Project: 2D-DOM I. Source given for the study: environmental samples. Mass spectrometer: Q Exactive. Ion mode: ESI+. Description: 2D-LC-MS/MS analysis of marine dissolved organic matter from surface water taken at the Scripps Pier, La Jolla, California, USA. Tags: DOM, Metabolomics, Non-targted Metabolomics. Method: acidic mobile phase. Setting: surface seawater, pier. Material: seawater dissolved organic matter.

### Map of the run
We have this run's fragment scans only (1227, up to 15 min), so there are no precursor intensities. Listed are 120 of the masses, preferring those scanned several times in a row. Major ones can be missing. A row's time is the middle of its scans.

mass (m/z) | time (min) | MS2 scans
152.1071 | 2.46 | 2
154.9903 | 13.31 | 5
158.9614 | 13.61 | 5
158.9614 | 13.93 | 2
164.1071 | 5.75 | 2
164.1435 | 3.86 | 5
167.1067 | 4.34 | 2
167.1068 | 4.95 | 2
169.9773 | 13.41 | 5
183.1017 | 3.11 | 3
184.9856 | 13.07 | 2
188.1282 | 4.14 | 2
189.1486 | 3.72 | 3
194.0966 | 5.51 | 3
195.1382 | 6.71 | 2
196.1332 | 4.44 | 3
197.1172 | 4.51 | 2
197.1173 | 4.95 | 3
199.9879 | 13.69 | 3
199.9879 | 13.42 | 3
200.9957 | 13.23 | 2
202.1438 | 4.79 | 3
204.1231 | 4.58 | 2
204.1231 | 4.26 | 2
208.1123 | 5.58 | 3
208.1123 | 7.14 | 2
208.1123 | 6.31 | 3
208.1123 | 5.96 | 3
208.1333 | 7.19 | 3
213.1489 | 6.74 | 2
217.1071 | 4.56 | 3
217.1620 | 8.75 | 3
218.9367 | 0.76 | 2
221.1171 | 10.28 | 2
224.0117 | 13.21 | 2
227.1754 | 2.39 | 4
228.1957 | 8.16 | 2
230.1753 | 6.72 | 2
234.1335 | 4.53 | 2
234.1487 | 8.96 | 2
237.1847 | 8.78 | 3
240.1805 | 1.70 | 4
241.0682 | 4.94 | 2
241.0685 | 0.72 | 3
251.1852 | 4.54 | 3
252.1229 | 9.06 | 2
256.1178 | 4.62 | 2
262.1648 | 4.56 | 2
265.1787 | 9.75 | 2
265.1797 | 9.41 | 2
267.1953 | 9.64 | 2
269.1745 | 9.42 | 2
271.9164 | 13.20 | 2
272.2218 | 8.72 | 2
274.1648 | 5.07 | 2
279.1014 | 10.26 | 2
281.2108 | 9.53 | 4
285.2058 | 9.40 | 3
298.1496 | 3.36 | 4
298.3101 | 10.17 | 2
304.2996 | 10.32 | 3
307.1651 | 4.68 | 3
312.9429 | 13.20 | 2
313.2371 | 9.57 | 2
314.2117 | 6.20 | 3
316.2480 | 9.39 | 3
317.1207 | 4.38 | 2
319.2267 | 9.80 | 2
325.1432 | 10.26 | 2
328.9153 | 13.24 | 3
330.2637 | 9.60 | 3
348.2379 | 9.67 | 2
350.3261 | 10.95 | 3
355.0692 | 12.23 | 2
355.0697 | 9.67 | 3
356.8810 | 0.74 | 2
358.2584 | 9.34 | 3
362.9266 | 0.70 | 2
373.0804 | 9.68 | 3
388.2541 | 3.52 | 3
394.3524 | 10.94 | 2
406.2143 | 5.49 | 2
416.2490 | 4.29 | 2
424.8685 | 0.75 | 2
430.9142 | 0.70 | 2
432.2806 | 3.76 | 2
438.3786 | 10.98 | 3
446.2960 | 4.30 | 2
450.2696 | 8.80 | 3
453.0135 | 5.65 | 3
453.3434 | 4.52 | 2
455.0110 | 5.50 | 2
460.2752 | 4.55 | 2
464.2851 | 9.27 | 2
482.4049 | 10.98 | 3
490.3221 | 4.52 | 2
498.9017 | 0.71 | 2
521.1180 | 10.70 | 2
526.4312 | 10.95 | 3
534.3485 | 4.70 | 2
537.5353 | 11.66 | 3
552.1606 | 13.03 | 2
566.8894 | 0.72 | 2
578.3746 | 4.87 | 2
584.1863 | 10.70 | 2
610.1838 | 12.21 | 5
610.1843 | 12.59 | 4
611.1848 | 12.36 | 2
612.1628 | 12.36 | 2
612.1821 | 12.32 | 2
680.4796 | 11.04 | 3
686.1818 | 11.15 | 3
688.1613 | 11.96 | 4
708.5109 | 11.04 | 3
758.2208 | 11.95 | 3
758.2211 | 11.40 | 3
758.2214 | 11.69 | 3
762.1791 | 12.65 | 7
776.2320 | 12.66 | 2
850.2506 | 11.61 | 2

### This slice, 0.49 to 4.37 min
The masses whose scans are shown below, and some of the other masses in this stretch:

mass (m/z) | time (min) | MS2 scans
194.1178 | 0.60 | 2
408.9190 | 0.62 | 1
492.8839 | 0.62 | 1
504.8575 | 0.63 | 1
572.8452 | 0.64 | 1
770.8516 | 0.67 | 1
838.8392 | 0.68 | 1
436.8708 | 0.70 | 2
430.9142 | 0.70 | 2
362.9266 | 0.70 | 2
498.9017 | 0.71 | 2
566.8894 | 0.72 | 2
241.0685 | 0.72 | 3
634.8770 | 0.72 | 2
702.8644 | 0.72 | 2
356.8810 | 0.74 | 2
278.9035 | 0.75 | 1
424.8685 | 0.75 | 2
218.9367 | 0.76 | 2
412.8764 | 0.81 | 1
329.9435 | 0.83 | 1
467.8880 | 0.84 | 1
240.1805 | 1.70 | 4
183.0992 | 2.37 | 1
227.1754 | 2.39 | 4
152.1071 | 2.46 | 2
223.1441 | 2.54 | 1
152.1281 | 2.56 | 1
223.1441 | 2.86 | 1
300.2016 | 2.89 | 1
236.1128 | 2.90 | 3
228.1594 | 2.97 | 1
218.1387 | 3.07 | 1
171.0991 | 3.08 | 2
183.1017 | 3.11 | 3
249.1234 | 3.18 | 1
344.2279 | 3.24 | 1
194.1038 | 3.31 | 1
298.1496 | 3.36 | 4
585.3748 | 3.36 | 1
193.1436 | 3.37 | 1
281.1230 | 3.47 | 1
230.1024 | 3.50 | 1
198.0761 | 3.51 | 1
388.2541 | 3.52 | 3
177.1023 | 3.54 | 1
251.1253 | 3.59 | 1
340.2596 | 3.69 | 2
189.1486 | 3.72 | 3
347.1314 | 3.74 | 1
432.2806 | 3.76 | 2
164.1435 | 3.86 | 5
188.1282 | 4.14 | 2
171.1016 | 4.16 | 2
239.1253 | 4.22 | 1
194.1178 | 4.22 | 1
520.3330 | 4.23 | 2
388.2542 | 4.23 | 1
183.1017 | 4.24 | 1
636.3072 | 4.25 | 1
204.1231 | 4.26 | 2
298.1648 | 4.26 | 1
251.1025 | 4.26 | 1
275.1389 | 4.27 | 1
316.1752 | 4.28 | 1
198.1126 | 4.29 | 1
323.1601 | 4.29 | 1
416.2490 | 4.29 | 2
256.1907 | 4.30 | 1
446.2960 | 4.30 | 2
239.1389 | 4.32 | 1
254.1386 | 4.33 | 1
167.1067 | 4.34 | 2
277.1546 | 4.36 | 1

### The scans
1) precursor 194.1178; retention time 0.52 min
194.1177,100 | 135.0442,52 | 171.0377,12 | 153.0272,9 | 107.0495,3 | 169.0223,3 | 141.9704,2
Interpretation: Tentative composition C11H16NO2+. This scan alone may not settle the call.

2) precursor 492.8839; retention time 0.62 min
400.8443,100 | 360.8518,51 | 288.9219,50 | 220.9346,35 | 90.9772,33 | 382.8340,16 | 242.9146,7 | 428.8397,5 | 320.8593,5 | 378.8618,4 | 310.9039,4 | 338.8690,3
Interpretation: Reads as inorganic or metal-containing ion.

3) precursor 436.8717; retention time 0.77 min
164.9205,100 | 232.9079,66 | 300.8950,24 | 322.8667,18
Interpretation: Reads as inorganic or metal-containing ion.

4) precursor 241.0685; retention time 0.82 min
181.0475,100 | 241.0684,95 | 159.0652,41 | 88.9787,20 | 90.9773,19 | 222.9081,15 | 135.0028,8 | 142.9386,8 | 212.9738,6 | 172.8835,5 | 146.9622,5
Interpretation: [M+Na]+ of C9H14O6; best candidate, uncertain: triacetin, CC(=O)OCC(COC(C)=O)OC(C)=O.
Chance of each structure for C9H14O6 [M+Na]+:
- 0.61 triacetin, CC(=O)OCC(COC(C)=O)OC(C)=O
- 0.04 dimethyl 3-acetyloxypentanedioate, COC(=O)CC(CC(=O)OC)OC(C)=O
- 0.35 something else

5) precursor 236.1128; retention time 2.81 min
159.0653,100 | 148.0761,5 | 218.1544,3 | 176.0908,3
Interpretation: [M+NH4]+ of C9H14O6, probably triacetin, CC(=O)OCC(COC(C)=O)OC(C)=O.
Chance of each structure for C9H14O6 [M+NH4]+:
- 0.79 triacetin, CC(=O)OCC(COC(C)=O)OC(C)=O
- 0.04 1,1-diacetyloxypropan-2-yl acetate, CC(=O)OC(C)C(OC(C)=O)OC(C)=O
- 0.17 something else

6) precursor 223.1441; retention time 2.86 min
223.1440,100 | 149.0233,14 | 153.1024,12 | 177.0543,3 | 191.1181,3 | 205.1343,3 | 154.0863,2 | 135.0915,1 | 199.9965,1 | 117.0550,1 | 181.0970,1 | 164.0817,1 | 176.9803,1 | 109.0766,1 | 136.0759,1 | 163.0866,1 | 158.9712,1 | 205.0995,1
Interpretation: Tentative composition C12H19N2O2+.

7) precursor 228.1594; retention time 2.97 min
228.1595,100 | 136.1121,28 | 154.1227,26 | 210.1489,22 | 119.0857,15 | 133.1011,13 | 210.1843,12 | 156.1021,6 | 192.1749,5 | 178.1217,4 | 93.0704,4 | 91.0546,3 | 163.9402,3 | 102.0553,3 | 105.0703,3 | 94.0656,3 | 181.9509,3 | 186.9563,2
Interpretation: C12H22NO3+; most likely C12H21NO3 as [M+H]+. No structure assigned.

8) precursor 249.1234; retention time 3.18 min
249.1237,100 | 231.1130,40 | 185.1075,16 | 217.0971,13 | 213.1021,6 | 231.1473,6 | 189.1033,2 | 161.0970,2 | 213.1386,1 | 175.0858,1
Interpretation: The ion is C13H17N2O3+.
Chance of each structure for C13H16N2O3 [M+H]+:
- 0.06 CC(NCCc1c[nH]c2ccc(O)cc12)C(=O)O
- 0.06 Cc1cc2nc3n(c2cc1C)CC(O)C(O)C3O
- 0.05 O=C(O)C(Cc1c[nH]c2ccccc12)NCCO (in silico)
- 0.83 something else

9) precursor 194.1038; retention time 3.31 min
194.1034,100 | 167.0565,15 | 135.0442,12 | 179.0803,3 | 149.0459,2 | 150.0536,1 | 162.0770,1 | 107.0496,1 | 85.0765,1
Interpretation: Reads as siloxane background ion.

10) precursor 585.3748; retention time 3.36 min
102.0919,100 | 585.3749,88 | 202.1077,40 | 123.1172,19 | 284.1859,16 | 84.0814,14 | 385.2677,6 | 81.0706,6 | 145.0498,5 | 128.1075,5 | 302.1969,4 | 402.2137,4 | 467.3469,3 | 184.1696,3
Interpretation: Assigned product ions: 284.1859 C15H26NO4+, 202.1077 C9H16NO4+, 123.1172 C9H15+, 102.0919 C5H12NO+. Tentative composition C30H53N2O9+.
Chance of each structure for C30H52N2O9 [M+H]+:
- 0.10 CC1(C)CC(OC(=O)CCC(=O)OC2CC(C)(C)N(CCOC(=O)CCC(=O)O)C(C)(C)C2)CC(C)(C)N1CCO (in silico)
- 0.90 something else

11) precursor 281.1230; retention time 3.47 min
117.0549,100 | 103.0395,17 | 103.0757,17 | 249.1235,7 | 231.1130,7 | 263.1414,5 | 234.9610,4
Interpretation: Fragments: 117.0549 C5H9O3+, 103.0757 C5H11O2+, 103.0395 C4H7O3+. [M+H]+ of C11H20O8; best candidate, uncertain: COC(=O)COCCOCCOCCOCC(=O)O.
Chance of each structure for C11H20O8 [M+H]+:
- 0.50 COC(=O)COCCOCCOCCOCC(=O)O
- 0.50 something else

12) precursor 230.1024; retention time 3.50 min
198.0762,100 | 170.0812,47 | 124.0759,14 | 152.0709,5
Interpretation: C10H16NO5+; most likely C10H15NO5 as [M+H]+. No structure assigned.

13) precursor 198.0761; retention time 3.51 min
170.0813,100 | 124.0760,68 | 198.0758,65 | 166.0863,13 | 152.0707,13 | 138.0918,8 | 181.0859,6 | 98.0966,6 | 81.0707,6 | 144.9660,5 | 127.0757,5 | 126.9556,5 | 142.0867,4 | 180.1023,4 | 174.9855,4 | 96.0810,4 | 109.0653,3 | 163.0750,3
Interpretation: Assigned ions: 170.0813 C8H12NO3+, 152.0707 C8H10NO2+, 124.0760 C7H10NO+, 98.0966 C6H12N+. The ion is C9H12NO4+.

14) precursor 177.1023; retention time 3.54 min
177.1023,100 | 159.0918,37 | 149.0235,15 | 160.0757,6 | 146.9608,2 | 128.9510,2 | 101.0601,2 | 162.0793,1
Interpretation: Fragment formulas: 160.0757 C10H10NO+, 159.0918 C10H11N2+. The ion is C10H13N2O+.
Chance of each structure for C10H12N2O [M+H]+:
- 0.18 3-(1H-benzimidazol-2-yl)propan-1-ol, OCCCc1nc2ccccc2[nH]1
- 0.82 something else

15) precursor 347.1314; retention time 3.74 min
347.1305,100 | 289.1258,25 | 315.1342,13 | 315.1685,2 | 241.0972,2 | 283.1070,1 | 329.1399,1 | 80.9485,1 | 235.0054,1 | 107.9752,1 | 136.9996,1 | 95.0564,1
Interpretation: C13H24NaO9+; most likely C13H24O9 as [M+Na]+. No structure assigned. This ion alone may not settle the call.

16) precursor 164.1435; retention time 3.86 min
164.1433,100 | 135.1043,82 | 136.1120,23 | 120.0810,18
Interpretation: C11H18N+; most likely C11H17N as [M+H]+. No structure assigned. Class: Benzene and substituted derivatives.
Chance of each structure for C11H17N [M+H]+:
- 0.48 N,N-diethyl-3-methylaniline, CCN(CC)c1cccc(C)c1
- 0.04 N,N-diethyl-4-methylaniline, CCN(CC)c1ccc(C)cc1
- 0.48 something else

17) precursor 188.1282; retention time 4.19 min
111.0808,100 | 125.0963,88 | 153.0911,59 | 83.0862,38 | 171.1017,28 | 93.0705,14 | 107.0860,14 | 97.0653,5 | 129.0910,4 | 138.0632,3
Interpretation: Fragments: 153.0911 C9H13O2+, 125.0963 C8H13O+, 111.0808 C7H11O+. The ion is C9H18NO3+. Class: Lactones.

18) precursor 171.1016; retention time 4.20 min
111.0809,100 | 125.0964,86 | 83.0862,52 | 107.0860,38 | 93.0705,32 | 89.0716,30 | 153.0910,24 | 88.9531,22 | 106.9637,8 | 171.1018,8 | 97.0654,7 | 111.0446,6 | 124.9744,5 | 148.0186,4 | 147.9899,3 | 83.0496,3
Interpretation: Fragments: 125.0964 C8H13O+, 111.0809 C7H11O+, 107.0860 C8H11+, 83.0862 C6H11+. The ion is C9H15O3+.

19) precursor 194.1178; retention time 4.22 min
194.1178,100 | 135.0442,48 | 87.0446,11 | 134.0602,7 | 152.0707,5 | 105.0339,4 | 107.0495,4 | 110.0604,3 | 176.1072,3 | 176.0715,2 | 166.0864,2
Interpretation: Fragment formulas: 152.0707 C8H10NO2+, 135.0442 C8H7O2+, 134.0602 C8H8NO+, 107.0495 C7H7O+, 105.0339 C7H5O+, 87.0446 C4H7O2+. C11H16NO2+; most likely C11H15NO2 as [M+H]+. No structure assigned.

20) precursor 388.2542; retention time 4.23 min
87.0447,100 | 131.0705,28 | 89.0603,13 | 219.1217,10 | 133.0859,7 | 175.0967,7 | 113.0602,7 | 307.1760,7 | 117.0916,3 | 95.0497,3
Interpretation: Fragments: 175.0967 C8H15O4+, 133.0859 C6H13O3+, 131.0705 C6H11O3+, 113.0602 C6H9O2+, 89.0603 C4H9O2+, 87.0447 C4H7O2+. [M+NH4]+ of C16H34O9; best candidate, uncertain: Octaethylene glycol, OCCOCCOCCOCCOCCOCCOCCOCCO. Class: Organooxygen compounds.
Chance of each structure for C16H34O9 [M+NH4]+:
- 0.65 Octaethylene glycol, OCCOCCOCCOCCOCCOCCOCCOCCO
- 0.35 something else

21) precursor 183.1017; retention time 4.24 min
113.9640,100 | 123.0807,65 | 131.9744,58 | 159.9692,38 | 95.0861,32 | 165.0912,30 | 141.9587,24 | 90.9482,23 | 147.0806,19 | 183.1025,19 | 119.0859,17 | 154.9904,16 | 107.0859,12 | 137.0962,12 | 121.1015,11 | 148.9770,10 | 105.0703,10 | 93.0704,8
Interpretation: The ion is C10H15O3+. This scan alone may not settle the call. Some main peaks are unassigned, so the spectrum may be mixed.

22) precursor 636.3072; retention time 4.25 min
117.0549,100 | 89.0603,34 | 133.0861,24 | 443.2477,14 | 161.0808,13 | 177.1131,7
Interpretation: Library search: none. No confident formula. Small ions: 133.0861 C6H13O3+, 117.0549 C5H9O3+, 89.0603 C4H9O2+. Often a marker: 133.0861 (polyethylene glycol unit), 89.0603 (polyethylene glycol unit); isomers are possible.

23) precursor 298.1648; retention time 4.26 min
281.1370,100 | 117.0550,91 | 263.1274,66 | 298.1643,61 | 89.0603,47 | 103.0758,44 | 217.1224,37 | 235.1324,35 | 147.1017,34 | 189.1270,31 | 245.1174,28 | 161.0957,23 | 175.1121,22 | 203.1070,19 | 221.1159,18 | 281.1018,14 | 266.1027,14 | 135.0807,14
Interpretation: Fragments: 217.1224 C14H17O2+, 189.1270 C13H17O+, 147.1017 C7H15O3+, 117.0550 C5H9O3+, 103.0758 C5H11O2+, 89.0603 C4H9O2+. C15H24NO5+; most likely C15H20O5 as [M+NH4]+. No structure assigned.

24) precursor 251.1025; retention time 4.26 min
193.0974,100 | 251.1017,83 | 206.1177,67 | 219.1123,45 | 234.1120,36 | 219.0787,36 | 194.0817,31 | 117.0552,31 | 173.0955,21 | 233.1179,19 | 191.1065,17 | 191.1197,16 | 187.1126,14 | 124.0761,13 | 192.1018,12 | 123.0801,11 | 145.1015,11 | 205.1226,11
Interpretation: Tentative composition C12H15N2O4+.

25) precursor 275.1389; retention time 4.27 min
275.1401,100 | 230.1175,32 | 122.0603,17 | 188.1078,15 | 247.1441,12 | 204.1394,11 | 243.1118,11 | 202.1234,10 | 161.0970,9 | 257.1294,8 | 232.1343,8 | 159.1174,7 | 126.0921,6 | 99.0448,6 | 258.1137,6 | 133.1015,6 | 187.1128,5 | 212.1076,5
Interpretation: The ion is C15H19N2O3+.

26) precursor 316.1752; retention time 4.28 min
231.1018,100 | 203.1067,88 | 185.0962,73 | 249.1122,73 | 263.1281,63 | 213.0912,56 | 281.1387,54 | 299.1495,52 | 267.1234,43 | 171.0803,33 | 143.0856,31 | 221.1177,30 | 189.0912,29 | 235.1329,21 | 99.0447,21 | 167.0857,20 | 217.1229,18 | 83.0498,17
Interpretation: C15H26NO6+; most likely C15H22O6 as [M+NH4]+. No structure assigned.

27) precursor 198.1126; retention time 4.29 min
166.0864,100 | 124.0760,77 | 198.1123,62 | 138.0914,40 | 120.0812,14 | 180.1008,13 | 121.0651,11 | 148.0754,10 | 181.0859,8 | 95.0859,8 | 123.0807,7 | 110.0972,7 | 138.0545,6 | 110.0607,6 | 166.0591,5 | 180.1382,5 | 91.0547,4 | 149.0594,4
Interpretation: Assigned product ions: 166.0864 C9H12NO2+, 148.0754 C9H10NO+, 138.0914 C8H12NO+, 124.0760 C7H10NO+, 121.0651 C8H9O+, 120.0812 C8H10N+. The ion is C10H16NO3+.

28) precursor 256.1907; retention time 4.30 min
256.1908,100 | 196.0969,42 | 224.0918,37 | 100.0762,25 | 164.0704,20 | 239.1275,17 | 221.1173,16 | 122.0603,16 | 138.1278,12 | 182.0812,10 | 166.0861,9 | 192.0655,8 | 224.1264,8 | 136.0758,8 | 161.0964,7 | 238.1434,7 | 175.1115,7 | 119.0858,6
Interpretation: The ion is C14H26NO3+. This scan alone may not settle the call.

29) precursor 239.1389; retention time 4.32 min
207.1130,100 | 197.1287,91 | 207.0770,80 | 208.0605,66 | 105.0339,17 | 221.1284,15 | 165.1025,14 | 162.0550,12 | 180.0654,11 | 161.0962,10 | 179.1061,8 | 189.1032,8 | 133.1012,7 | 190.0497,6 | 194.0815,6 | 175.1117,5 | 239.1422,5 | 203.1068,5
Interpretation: C12H19N2O3+; most likely C12H18N2O3 as [M+H]+. No structure assigned.

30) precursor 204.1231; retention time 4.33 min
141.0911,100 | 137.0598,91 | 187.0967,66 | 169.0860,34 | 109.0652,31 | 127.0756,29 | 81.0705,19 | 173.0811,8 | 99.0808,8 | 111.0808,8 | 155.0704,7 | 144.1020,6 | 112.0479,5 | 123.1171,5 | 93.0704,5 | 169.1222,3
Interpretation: Fragment formulas: 187.0967 C9H15O4+, 169.0860 C9H13O3+, 141.0911 C8H13O2+, 137.0598 C8H9O2+, 127.0756 C7H11O2+, 109.0652 C7H9O+. The ion is C9H18NO4+.

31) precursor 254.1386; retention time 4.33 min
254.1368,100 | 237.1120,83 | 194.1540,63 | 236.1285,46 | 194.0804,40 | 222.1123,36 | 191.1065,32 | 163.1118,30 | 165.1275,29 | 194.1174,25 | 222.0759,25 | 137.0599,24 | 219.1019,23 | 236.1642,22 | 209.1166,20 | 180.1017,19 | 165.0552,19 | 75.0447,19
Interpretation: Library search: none. Ranked ion formulas (unconfirmed): C13H20NO4+ 0.90. If right, neutral C13H19NO4, [M+H]+. Mass differences fit NH3 to 237.1120, H2O to 236.1285, CH4O to 222.1123, C2H4O2 to 194.1174. Small ions: 165.1275 C11H17O+, 163.1118 C11H15O+.

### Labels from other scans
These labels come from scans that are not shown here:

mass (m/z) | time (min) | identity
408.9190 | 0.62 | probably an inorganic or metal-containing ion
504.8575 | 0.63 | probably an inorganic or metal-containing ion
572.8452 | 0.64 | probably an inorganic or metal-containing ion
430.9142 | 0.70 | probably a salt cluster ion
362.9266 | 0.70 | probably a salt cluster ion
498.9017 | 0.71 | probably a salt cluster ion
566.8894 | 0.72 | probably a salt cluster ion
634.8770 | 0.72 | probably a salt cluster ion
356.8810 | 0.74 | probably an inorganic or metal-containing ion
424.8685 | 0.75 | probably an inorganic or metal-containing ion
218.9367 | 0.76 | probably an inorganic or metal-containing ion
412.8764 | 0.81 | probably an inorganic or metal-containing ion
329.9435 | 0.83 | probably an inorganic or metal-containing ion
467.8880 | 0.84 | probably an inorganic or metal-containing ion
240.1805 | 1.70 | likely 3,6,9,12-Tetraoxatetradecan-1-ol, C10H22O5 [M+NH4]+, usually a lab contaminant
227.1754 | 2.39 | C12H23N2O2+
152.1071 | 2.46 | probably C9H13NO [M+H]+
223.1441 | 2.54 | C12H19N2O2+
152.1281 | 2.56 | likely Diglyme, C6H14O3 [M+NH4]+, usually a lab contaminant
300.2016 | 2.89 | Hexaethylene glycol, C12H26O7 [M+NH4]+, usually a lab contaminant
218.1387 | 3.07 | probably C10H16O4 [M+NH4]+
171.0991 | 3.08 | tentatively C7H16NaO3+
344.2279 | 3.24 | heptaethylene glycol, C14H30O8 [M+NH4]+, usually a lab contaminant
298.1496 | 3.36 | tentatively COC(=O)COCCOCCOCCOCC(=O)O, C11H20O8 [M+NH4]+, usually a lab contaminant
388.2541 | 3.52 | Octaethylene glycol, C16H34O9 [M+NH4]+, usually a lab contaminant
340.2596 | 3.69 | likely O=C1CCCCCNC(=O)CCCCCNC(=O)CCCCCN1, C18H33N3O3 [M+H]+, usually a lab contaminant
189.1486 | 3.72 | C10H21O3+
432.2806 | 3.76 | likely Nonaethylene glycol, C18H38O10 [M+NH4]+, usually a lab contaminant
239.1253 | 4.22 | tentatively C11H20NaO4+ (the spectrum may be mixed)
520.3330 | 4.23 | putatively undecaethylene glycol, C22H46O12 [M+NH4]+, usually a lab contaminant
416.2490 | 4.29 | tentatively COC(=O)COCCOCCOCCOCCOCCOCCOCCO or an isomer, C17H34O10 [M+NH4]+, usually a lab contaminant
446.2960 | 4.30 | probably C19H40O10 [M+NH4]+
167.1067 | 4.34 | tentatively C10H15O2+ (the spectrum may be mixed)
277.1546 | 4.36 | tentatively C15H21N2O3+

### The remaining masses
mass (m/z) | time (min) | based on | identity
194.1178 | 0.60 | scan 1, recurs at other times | tentatively C11H16NO2+ (perhaps background, or a peak's tail)
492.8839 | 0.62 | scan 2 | probably an inorganic or metal-containing ion
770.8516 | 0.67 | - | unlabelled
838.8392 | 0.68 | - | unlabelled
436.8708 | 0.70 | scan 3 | probably an inorganic or metal-containing ion
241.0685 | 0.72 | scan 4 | tentatively triacetin, C9H14O6 [M+Na]+
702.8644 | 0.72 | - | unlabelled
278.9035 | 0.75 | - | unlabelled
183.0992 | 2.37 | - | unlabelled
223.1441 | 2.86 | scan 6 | tentatively C12H19N2O2+
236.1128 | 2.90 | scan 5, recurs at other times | likely triacetin, C9H14O6 [M+NH4]+ (perhaps background, or a peak's tail)
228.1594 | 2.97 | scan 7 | probably C12H21NO3 [M+H]+
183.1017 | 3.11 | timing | probably [M+H-H2O]+ of the molecule that gives 218.1387 (C10H16O4)
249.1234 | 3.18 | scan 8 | C13H17N2O3+
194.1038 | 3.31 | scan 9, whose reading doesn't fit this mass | unlabelled
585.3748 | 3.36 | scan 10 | tentatively C30H53N2O9+
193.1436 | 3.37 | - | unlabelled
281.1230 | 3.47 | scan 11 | tentatively COC(=O)COCCOCCOCCOCC(=O)O, C11H20O8 [M+H]+, usually a lab contaminant
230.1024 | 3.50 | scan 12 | probably C10H15NO5 [M+H]+
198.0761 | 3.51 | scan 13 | C9H12NO4+
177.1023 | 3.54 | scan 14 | C10H13N2O+
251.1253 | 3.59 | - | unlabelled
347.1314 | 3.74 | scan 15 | probably C13H24O9 [M+Na]+
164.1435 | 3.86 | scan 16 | probably C11H17N [M+H]+
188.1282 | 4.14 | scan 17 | C9H18NO3+
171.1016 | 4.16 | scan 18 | C9H15O3+
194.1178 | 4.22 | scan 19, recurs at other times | probably C11H15NO2 [M+H]+ (perhaps background, or a peak's tail)
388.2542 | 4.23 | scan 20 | tentatively Octaethylene glycol, C16H34O9 [M+NH4]+, usually a lab contaminant
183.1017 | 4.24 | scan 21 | probably C10H15O3+ (the spectrum may be mixed)
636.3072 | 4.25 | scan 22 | unlabelled
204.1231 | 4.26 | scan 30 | C9H18NO4+
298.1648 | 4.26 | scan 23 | probably C15H20O5 [M+NH4]+
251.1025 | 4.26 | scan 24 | tentatively C12H15N2O4+
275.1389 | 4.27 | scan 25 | C15H19N2O3+
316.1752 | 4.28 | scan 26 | probably C15H22O6 [M+NH4]+
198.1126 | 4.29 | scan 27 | C10H16NO3+
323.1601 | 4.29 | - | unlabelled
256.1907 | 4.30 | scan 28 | probably C14H26NO3+
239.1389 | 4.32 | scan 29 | probably C12H18N2O3 [M+H]+
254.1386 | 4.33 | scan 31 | unlabelled

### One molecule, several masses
- At 3.07 min, 2 masses probably come from one molecule, C10H16O4: 218.1387 [M+NH4]+ and 183.1017 [M+H-H2O]+.